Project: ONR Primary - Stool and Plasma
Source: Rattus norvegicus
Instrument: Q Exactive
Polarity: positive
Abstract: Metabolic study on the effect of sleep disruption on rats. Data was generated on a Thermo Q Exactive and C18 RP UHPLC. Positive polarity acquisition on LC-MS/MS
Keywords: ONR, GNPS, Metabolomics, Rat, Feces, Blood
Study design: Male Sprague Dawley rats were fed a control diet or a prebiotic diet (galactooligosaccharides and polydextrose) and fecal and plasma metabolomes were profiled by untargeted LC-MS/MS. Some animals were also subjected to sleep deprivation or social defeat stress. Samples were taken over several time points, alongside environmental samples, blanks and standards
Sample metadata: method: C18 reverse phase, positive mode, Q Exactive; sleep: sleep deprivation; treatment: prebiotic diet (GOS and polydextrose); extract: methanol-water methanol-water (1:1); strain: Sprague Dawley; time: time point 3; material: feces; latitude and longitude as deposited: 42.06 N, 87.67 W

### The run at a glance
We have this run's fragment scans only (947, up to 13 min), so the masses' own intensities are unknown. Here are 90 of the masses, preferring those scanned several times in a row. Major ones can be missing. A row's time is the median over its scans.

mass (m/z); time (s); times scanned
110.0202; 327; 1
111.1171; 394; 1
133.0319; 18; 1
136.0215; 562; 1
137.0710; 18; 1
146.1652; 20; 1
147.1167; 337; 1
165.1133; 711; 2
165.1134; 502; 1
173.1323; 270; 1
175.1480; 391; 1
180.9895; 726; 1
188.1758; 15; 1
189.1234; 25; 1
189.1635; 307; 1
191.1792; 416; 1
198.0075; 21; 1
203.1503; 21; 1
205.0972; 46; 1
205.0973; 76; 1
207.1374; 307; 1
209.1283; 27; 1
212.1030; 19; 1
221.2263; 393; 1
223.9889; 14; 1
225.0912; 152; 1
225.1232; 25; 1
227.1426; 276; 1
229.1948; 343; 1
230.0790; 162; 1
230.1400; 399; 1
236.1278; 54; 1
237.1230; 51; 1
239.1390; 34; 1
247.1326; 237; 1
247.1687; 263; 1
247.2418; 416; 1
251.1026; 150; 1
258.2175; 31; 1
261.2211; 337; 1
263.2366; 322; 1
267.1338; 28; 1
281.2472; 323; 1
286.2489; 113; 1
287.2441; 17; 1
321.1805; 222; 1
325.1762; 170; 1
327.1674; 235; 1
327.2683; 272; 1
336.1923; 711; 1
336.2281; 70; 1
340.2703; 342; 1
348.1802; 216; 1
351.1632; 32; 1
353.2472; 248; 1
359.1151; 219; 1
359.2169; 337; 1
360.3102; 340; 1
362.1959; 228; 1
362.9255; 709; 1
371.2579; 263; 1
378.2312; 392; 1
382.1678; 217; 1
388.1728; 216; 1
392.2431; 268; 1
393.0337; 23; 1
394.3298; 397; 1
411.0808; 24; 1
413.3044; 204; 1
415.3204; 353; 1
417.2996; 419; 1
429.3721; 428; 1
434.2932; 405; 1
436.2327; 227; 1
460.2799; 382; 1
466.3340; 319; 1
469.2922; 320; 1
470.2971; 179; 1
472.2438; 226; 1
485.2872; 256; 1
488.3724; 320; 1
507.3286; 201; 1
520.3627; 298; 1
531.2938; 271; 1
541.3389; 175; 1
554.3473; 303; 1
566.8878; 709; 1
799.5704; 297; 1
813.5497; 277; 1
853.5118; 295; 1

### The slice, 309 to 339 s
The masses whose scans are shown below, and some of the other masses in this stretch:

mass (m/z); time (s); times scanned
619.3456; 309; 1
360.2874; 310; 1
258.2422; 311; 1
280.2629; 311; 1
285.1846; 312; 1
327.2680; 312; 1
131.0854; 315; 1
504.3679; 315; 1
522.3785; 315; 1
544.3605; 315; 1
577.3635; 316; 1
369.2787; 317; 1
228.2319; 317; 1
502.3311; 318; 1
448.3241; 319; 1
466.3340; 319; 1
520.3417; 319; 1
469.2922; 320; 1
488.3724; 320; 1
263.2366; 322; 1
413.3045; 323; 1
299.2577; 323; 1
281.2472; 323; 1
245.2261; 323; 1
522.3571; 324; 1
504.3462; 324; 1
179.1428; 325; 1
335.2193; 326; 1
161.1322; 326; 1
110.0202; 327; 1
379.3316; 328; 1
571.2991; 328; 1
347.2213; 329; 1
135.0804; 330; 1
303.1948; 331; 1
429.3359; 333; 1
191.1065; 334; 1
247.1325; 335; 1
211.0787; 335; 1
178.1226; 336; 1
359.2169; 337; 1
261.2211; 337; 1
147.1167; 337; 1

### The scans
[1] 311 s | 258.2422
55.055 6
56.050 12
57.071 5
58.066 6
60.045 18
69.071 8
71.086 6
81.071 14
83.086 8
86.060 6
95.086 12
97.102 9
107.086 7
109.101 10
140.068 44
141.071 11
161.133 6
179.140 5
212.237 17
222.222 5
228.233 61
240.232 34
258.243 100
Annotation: Ion formula C15H32NO2+; adduct and structure open.
Peaks: 55.055 C4H7+ | 56.050 C3H6N+ | 57.071 C4H9+ | 58.066 C3H8N+ | 60.045 C2H6NO+ | 69.071 C5H9+ | 71.086 C5H11+ | 81.071 C6H9+ | 83.086 C6H11+ | 86.060 C4H8NO+ | 95.086 C7H11+ | 97.102 C7H13+ | 107.086 C8H11+ | 109.101 C8H13+ | 212.237 C14H30N+ | 222.222 C15H28N+ | 228.233 C14H30NO+ | 240.232 C15H30NO+ | 258.243 precursor

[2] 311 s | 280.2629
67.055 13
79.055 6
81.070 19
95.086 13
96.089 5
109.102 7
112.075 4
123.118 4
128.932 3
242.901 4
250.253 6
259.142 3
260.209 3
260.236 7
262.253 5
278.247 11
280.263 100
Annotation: Ion formula C18H34NO+; adduct and structure open.
Peaks: 67.055 C5H7+ | 79.055 C6H7+ | 81.070 C6H9+ | 95.086 C7H11+ | 109.102 C8H13+ | 112.075 C6H10NO+ | 123.118 C9H15+ | 250.253 C17H32N+ | 262.253 C18H32N+ | 280.263 precursor

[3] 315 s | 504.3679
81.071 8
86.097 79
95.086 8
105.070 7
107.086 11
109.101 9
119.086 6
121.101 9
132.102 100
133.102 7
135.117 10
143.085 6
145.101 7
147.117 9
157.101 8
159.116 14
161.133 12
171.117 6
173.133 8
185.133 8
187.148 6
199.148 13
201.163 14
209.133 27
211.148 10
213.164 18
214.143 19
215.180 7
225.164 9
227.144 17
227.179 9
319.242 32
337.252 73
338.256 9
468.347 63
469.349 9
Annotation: Likely Leucocholic acid, CC(C)CC(NC(=O)CCC(C)C1CCC2C3C(O)CC4CC(O)CCC4(C)C3CC(O)C12C)C(=O)O or a close isomer (C30H51NO6, [M+H-H2O]+). Class: Steroids and steroid derivatives.
Peaks: 81.071 C6H9+ | 86.097 C5H12N+ | 95.086 C7H11+ | 105.070 C8H9+ | 107.086 C8H11+ | 109.101 C8H13+ | 119.086 C9H11+ | 121.101 C9H13+ | 132.102 C6H14NO2+ | 133.102 C10H13+ | 135.117 C10H15+ | 143.085 C11H11+ | 145.101 C11H13+ | 147.117 C11H15+ | 157.101 C12H13+ | 159.116 C12H15+ | 161.133 C12H17+ | 171.117 C13H15+ | 173.133 C13H17+ | 185.133 C14H17+ | 187.148 C14H19+ | 199.148 C15H19+ | 201.163 C15H21+ | 209.133 C16H17+ | 211.148 C16H19+ | 213.164 C16H21+ | 214.143 C11H20NO3+ | 215.180 C16H23+ | 225.164 C17H21+ | 227.144 C16H19O+ | 227.179 C17H23+ | 468.347 C30H46NO3+

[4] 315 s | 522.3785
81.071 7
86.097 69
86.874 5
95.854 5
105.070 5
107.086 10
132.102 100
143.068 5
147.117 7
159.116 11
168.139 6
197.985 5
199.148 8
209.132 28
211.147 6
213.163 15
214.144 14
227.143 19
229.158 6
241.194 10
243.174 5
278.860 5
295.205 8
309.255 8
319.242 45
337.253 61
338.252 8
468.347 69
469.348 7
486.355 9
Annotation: Comes out with scan 3, and together they fit one molecule, C30H51NO6, as [M+H-H2O]+ there and [M+H]+ here. [M+H]+ of C30H51NO6: Leucocholic acid, CC(C)CC(NC(=O)CCC(C)C1CCC2C3C(O)CC4CC(O)CCC4(C)C3CC(O)C12C)C(=O)O, or an isomer much like it.
Candidates for C30H51NO6 [M+H]+, with the chance of each: Leucocholic acid, CC(C)CC(NC(=O)CCC(C)C1CCC2C3C(O)CC4CC(O)CCC4(C)C3CC(O)C12C)C(=O)O (0.08) | Ile-CA, CCC(C)C(NC(=O)CCC(C)C1CCC2C3C(O)CC4CC(O)CCC4(C)C3CC(O)C12C)C(=O)O (0.06) | CC(CCC(=O)NCCCCCC(=O)O)C1CCC2C3C(O)CC4CC(O)CCC4(C)C3CC(O)C12C (0.06) | CCC(C)C(NC(=O)CCC(C)C1CCC2C3CC(O)C4CC(O)CCC4(C)C3CC(O)C12C)C(=O)O (0.03) | COC(=O)C(NC(=O)CCC(C)C1CCC2C3C(O)CC4CC(O)CCC4(C)C3CC(O)C12C)C(C)C (0.03) | something else (0.74)
Peaks: 81.071 C6H9+ | 86.097 C5H12N+ | 105.070 C8H9+ | 107.086 C8H11+ | 132.102 C6H14NO2+ | 147.117 C11H15+ | 159.116 C12H15+ | 168.139 C10H18NO+ | 199.148 C15H19+ | 211.147 C16H19+ | 213.163 C16H21+ | 214.144 C11H20NO3+ | 227.143 C16H19O+ | 243.174 C17H23O+ | 468.347 C30H46NO3+

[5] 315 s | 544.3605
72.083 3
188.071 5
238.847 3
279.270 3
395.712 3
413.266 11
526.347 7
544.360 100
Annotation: Likely Ile-CA, CCC(C)C(NC(=O)CCC(C)C1CCC2C3C(O)CC4CC(O)CCC4(C)C3CC(O)C12C)C(=O)O or a close isomer (C30H51NO6, [M+Na]+).

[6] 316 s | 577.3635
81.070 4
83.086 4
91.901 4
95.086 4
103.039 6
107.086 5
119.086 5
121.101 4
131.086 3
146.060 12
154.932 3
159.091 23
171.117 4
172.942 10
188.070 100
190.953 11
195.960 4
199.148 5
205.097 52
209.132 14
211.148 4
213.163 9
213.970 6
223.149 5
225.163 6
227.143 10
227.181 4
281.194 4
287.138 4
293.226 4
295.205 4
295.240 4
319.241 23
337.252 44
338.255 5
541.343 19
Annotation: Ion formula C35H49N2O5+; adduct and structure open. Class: Steroids and steroid derivatives.
Peaks: 81.070 C6H9+ | 83.086 C6H11+ | 95.086 C7H11+ | 103.039 C4H7O3+ | 107.086 C8H11+ | 119.086 C9H11+ | 121.101 C9H13+ | 146.060 C9H8NO+ | 159.091 C10H11N2+ | 188.070 C11H10NO2+ | 199.148 C15H19+ | 205.097 C11H13N2O2+ | 209.132 C16H17+ | 211.148 C16H19+ | 213.163 C16H21+ | 223.149 C17H19+ | 225.163 C17H21+ | 227.143 C16H19O+ | 287.138 C16H19N2O3+ | 319.241 C24H31+ | 337.252 C24H33O+ | 541.343 C35H45N2O3+

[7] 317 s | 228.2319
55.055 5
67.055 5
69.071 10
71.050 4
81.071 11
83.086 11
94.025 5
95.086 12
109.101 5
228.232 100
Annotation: Ion formula C14H30NO+; adduct and structure open.
Peaks: 55.055 C4H7+ | 67.055 C5H7+ | 69.071 C5H9+ | 71.050 C4H7O+ | 81.071 C6H9+ | 83.086 C6H11+ | 95.086 C7H11+ | 109.101 C8H13+ | 228.232 precursor

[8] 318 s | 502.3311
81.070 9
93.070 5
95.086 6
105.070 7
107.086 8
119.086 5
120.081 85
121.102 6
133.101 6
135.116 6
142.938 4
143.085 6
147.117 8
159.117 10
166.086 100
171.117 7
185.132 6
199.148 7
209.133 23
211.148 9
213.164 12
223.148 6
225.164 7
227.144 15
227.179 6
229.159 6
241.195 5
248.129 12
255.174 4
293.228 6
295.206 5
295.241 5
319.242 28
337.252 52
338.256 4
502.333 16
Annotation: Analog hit: Phenylalanine conjugated chenodeoxycholic acid | CC(CCC(=O)NC(Cc1ccccc1)C(=O)O)C1CCC2C3C(O)CC4CC(O)CCC4(C)C3CCC12C | [M+H-2H2O]+ | delta -2.0157 | -H2. 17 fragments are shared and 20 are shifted. Ion formula C33H44NO3+. The scaffold is a hypothesis.
Peaks: 81.070 C6H9+ | 93.070 C7H9+ | 95.086 C7H11+ | 105.070 C8H9+ | 107.086 C8H11+ | 119.086 C9H11+ | 120.081 C8H10N+ | 121.102 C9H13+ | 133.101 C10H13+ | 135.116 C10H15+ | 143.085 C11H11+ | 147.117 C11H15+ | 159.117 C12H15+ | 166.086 C9H12NO2+ | 171.117 C13H15+ | 185.132 C14H17+ | 199.148 C15H19+ | 209.133 C16H17+ | 211.148 C16H19+ | 213.164 C16H21+ | 223.148 C17H19+ | 225.164 C17H21+ | 227.144 C16H19O+ | 227.179 C17H23+ | 229.159 C16H21O+ | 241.195 C18H25+ | 248.129 C14H18NO3+ | 255.174 C18H23O+ | 319.242 C24H31+ | 337.252 C24H33O+ | 502.333 precursor

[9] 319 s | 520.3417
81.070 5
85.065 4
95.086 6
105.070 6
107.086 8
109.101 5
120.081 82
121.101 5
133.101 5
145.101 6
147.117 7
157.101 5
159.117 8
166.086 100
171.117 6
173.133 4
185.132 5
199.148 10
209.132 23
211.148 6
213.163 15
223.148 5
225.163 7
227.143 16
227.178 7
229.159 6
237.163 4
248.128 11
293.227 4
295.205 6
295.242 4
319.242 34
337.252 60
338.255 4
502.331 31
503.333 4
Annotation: C33H49NO6, seen as [M+H-2H2O]+. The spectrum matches Phe-CA, CC(CCC(=O)NC(Cc1ccccc1)C(=O)O)C1CCC2C3C(O)CC4CC(O)CCC4(C)C3CC(O)C12C (MSI level 2). The spectrum does not separate it from Phe-gMCA (CC(CCC(=O)NC(Cc1ccccc1)C(=O)O)C1CCC2C3C(O)C(O)C4CC(O)CCC4(C)C3CCC12C).
Peaks: 95.086 C7H11+ | 105.070 C8H9+ | 107.086 C8H11+ | 120.081 C8H10N+ | 121.101 C9H13+ | 133.101 C10H13+ | 145.101 C11H13+ | 147.117 C11H15+ | 157.101 C12H13+ | 159.117 C12H15+ | 166.086 C9H12NO2+ | 171.117 C13H15+ | 173.133 C13H17+ | 185.132 C14H17+ | 199.148 C15H19+ | 209.132 C16H17+ | 211.148 C16H19+ | 213.163 C16H21+ | 223.148 C17H19+ | 225.163 C17H21+ | 227.143 C16H19O+ | 229.159 C16H21O+ | 248.128 C14H18NO3+ | 293.227 C22H29+ | 295.205 C21H27O+ | 295.242 C22H31+ | 319.242 C24H31+ | 337.252 C24H33O+ | 502.331 C33H44NO3+

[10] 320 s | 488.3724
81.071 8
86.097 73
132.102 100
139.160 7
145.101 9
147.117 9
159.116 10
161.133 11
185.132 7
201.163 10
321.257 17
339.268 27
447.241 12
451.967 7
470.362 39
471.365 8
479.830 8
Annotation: Ion formula C30H50NO4+; adduct and structure open.
Peaks: 81.071 C6H9+ | 86.097 C5H12N+ | 132.102 C6H14NO2+ | 145.101 C11H13+ | 147.117 C11H15+ | 159.116 C12H15+ | 161.133 C12H17+ | 185.132 C14H17+ | 201.163 C15H21+ | 339.268 C24H35O+ | 470.362 C30H48NO3+

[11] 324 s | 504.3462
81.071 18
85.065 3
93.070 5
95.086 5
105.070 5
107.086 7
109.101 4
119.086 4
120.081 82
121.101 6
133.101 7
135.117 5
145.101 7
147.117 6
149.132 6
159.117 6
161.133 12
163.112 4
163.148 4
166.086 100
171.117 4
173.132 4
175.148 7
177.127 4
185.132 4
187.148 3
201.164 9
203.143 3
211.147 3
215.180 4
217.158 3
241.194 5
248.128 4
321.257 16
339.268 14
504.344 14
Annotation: [M+H-2H2O]+ of C33H49NO5: Phe-DCA, CC(CCC(=O)NC(Cc1ccccc1)C(=O)O)C1CCC2C3CCC4CC(O)CCC4(C)C3CC(O)C12C, or an isomer much like it. Class: Steroids and steroid derivatives.
Candidates, with the chance of each: Phe-DCA, CC(CCC(=O)NC(Cc1ccccc1)C(=O)O)C1CCC2C3CCC4CC(O)CCC4(C)C3CC(O)C12C as [M+H-2H2O]+ (0.32) | CC(CCC(=O)NC(Cc1ccccc1)C(=O)O)C1CCC2C3CC=C4CC(O)CCC4(C)C3CCC12C as [M+H-H2O]+ (0.11) | CC(CCC(=O)NC(Cc1ccccc1)C(=O)O)C1CCC2C3C(O)CC4CCCCC4(C)C3CC(O)C12C as [M+H-2H2O]+ (in silico) (0.03) | something else (0.54)
Peaks: 81.071 C6H9+ | 93.070 C7H9+ | 95.086 C7H11+ | 105.070 C8H9+ | 107.086 C8H11+ | 109.101 C8H13+ | 119.086 C9H11+ | 120.081 C8H10N+ | 121.101 C9H13+ | 133.101 C10H13+ | 135.117 C10H15+ | 145.101 C11H13+ | 147.117 C11H15+ | 149.132 C11H17+ | 159.117 C12H15+ | 161.133 C12H17+ | 163.112 C11H15O+ | 163.148 C12H19+ | 166.086 C9H12NO2+ | 173.132 C13H17+ | 175.148 C13H19+ | 185.132 C14H17+ | 201.164 C15H21+ | 241.194 C18H25+ | 321.257 C24H33+ | 339.268 C24H35O+ | 504.344 precursor

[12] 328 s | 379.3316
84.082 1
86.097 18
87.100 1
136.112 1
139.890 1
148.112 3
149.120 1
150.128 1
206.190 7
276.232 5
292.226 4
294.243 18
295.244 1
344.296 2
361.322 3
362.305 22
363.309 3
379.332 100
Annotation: Ion formula C23H43N2O2+; adduct and structure open.
Peaks: 84.082 C5H10N+ | 86.097 C5H12N+ | 148.112 C10H14N+ | 150.128 C10H16N+ | 206.190 C14H24N+ | 276.232 C18H30NO+ | 292.226 C18H30NO2+ | 294.243 C18H32NO2+ | 344.296 C23H38NO+ | 361.322 C23H41N2O+ | 362.305 C23H40NO2+ | 379.332 precursor

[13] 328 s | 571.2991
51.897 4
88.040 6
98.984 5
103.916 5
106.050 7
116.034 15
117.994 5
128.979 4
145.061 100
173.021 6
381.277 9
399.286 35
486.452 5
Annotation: Best ion formula, uncertain: C24H48N2O11P+. Class: Carboxylic acids and derivatives.
Peaks: 88.040 C3H6NO2+ | 98.984 H4O4P+ | 106.050 C3H8NO3+ | 116.034 C4H6NO3+ | 145.061 C5H9N2O3+ | 173.021 C3H10O6P+

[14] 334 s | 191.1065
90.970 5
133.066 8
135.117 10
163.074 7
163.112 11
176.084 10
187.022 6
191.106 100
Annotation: Ion formula C12H15O2+; adduct and structure open.
Candidates for C12H14O2 [M+H]+, with the chance of each: 5,6,8-trimethyl-2,3-dihydrochromen-4-one, Cc1cc(C)c2c(c1C)C(=O)CCO2 (0.14) | 2,2,7-trimethyl-3H-1-benzofuran-5-carbaldehyde, Cc1cc(C=O)cc2c1OC(C)(C)C2 (0.05) | 4-methoxy-2-(2-methylbut-3-yn-2-yl)phenol, C#CC(C)(C)c1cc(OC)ccc1O (0.04) | something else (0.77)
Peaks: 133.066 C9H9O+ | 135.117 C10H15+ | 163.112 C11H15O+ | 176.084 C11H12O2+• | 191.106 precursor

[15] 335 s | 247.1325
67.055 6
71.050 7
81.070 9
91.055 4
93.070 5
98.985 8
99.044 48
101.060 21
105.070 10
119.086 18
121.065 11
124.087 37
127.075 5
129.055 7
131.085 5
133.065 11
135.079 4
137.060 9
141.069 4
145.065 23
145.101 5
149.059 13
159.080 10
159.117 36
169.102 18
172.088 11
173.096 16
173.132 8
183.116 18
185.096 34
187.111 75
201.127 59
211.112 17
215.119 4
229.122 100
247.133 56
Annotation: Ion formula C15H19O3+; adduct and structure open.
Peaks: 67.055 C5H7+ | 71.050 C4H7O+ | 81.070 C6H9+ | 91.055 C7H7+ | 93.070 C7H9+ | 99.044 C5H7O2+ | 101.060 C5H9O2+ | 105.070 C8H9+ | 119.086 C9H11+ | 121.065 C8H9O+ | 127.075 C7H11O2+ | 129.055 C6H9O3+ | 131.085 C10H11+ | 133.065 C9H9O+ | 137.060 C8H9O2+ | 145.065 C10H9O+ | 145.101 C11H13+ | 149.059 C9H9O2+ | 159.080 C11H11O+ | 159.117 C12H15+ | 169.102 C13H13+ | 172.088 C12H12O+• | 173.096 C12H13O+ | 173.132 C13H17+ | 183.116 C14H15+ | 185.096 C13H13O+ | 187.111 C13H15O+ | 201.127 C14H17O+ | 211.112 C15H15O+ | 229.122 C15H17O2+ | 247.133 precursor

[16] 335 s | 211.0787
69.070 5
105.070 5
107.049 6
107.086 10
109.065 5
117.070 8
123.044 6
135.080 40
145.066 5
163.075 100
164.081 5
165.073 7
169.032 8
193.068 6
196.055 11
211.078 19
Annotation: Ion formula C11H15O2S+; adduct and structure open.
Peaks: 69.070 C5H9+ | 105.070 C8H9+ | 107.049 C7H7O+ | 107.086 C8H11+ | 109.065 C7H9O+ | 117.070 C9H9+ | 123.044 C7H7O2+ | 135.080 C9H11O+ | 145.066 C10H9O+ | 163.075 C10H11O2+ | 165.073 C10H13S+ | 169.032 C8H9O2S+ | 193.068 C11H13OS+ | 196.055 C10H12O2S+• | 211.078 precursor

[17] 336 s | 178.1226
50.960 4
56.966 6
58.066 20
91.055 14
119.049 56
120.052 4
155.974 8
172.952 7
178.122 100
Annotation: Ion formula C11H16NO+; adduct and structure open.
Candidates for C11H16NO [M]+, with the chance of each: (3-formylphenyl)methyl-trimethylazanium, C[N+](C)(C)Cc1cccc(C=O)c1 (0.34) | (2-formylphenyl)methyl-trimethylazanium, C[N+](C)(C)Cc1ccccc1C=O (0.27) | trimethyl(phenacyl)azanium, C[N+](C)(C)CC(=O)c1ccccc1 (0.16) | (4-formylphenyl)methyl-trimethylazanium, C[N+](C)(C)Cc1ccc(C=O)cc1 (0.04) | something else (0.19)
Peaks: 58.066 C3H8N+ | 91.055 C7H7+ | 119.049 C8H7O+ | 178.122 precursor

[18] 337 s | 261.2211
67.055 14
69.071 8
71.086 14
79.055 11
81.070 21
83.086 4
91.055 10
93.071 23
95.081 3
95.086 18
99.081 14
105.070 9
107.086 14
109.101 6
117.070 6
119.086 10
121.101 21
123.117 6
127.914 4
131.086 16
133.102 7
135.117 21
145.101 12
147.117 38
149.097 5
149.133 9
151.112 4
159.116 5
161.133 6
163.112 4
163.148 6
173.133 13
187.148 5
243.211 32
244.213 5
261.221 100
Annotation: Ion formula C18H29O+; adduct and structure open. Class: Fatty Acyls.
Peaks: 67.055 C5H7+ | 69.071 C5H9+ | 71.086 C5H11+ | 79.055 C6H7+ | 81.070 C6H9+ | 83.086 C6H11+ | 91.055 C7H7+ | 93.071 C7H9+ | 95.086 C7H11+ | 99.081 C6H11O+ | 105.070 C8H9+ | 107.086 C8H11+ | 109.101 C8H13+ | 117.070 C9H9+ | 119.086 C9H11+ | 121.101 C9H13+ | 123.117 C9H15+ | 131.086 C10H11+ | 133.102 C10H13+ | 135.117 C10H15+ | 145.101 C11H13+ | 147.117 C11H15+ | 149.097 C10H13O+ | 149.133 C11H17+ | 151.112 C10H15O+ | 159.116 C12H15+ | 161.133 C12H17+ | 163.112 C11H15O+ | 163.148 C12H19+ | 173.133 C13H17+ | 187.148 C14H19+ | 243.211 C18H27+ | 261.221 precursor

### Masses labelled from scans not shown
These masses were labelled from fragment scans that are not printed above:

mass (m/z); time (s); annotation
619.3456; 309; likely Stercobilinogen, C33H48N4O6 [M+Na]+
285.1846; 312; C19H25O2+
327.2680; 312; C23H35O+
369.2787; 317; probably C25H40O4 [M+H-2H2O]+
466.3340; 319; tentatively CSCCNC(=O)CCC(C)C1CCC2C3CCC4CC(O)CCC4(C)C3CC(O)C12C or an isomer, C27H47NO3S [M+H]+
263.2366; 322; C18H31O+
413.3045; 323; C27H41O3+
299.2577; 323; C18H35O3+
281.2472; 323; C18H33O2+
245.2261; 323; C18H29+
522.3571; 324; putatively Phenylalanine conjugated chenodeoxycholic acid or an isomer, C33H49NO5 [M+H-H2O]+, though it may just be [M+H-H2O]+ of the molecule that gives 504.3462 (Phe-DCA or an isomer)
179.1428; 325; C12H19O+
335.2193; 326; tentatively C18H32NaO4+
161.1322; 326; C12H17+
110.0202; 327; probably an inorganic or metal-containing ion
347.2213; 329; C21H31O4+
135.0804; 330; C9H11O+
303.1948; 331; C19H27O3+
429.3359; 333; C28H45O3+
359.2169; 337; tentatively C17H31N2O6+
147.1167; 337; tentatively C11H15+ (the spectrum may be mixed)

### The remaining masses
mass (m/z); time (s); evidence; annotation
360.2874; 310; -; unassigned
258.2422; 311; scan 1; C15H32NO2+
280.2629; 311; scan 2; C18H34NO+
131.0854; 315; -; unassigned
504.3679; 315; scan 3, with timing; probably [M+H-H2O]+ of the molecule that gives 522.3785 (Leucocholic acid or an isomer)
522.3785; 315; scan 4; Leucocholic acid or an isomer, C30H51NO6 [M+H]+
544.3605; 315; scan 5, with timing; likely Ile-CA or an isomer, C30H51NO6 [M+Na]+, though it may just be [M+Na]+ of the molecule that gives 522.3785 (Leucocholic acid or an isomer)
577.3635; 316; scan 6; C35H49N2O5+
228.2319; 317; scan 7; C14H30NO+
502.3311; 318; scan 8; C33H44NO3+
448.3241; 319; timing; probably [M+H-H2O]+ of the molecule that gives 466.3340 (C27H47NO3S)
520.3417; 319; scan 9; putatively Phe-CA or an isomer, C33H49NO6 [M+H-2H2O]+
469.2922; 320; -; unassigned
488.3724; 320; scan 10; C30H50NO4+
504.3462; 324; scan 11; Phe-DCA or an isomer, C33H49NO5 [M+H-2H2O]+
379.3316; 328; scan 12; C23H43N2O2+
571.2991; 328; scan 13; tentatively C24H48N2O11P+
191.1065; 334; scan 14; C12H15O2+
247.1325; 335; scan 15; C15H19O3+
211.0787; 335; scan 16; C11H15O2S+
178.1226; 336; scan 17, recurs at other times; C11H16NO+ (perhaps background, or a peak's tail)
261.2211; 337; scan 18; C18H29O+

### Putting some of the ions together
- At 315 s, 2 masses probably come from one molecule, Leucocholic acid or an isomer (C30H51NO6): 522.3785 [M+H]+ and 504.3679 [M+H-H2O]+.
- At 319 s, 2 masses probably come from one molecule, tentatively CSCCNC(=O)CCC(C)C1CCC2C3CCC4CC(O)CCC4(C)C3CC(O)C12C or an isomer (C27H47NO3S): 466.3340 [M+H]+ and 448.3241 [M+H-H2O]+.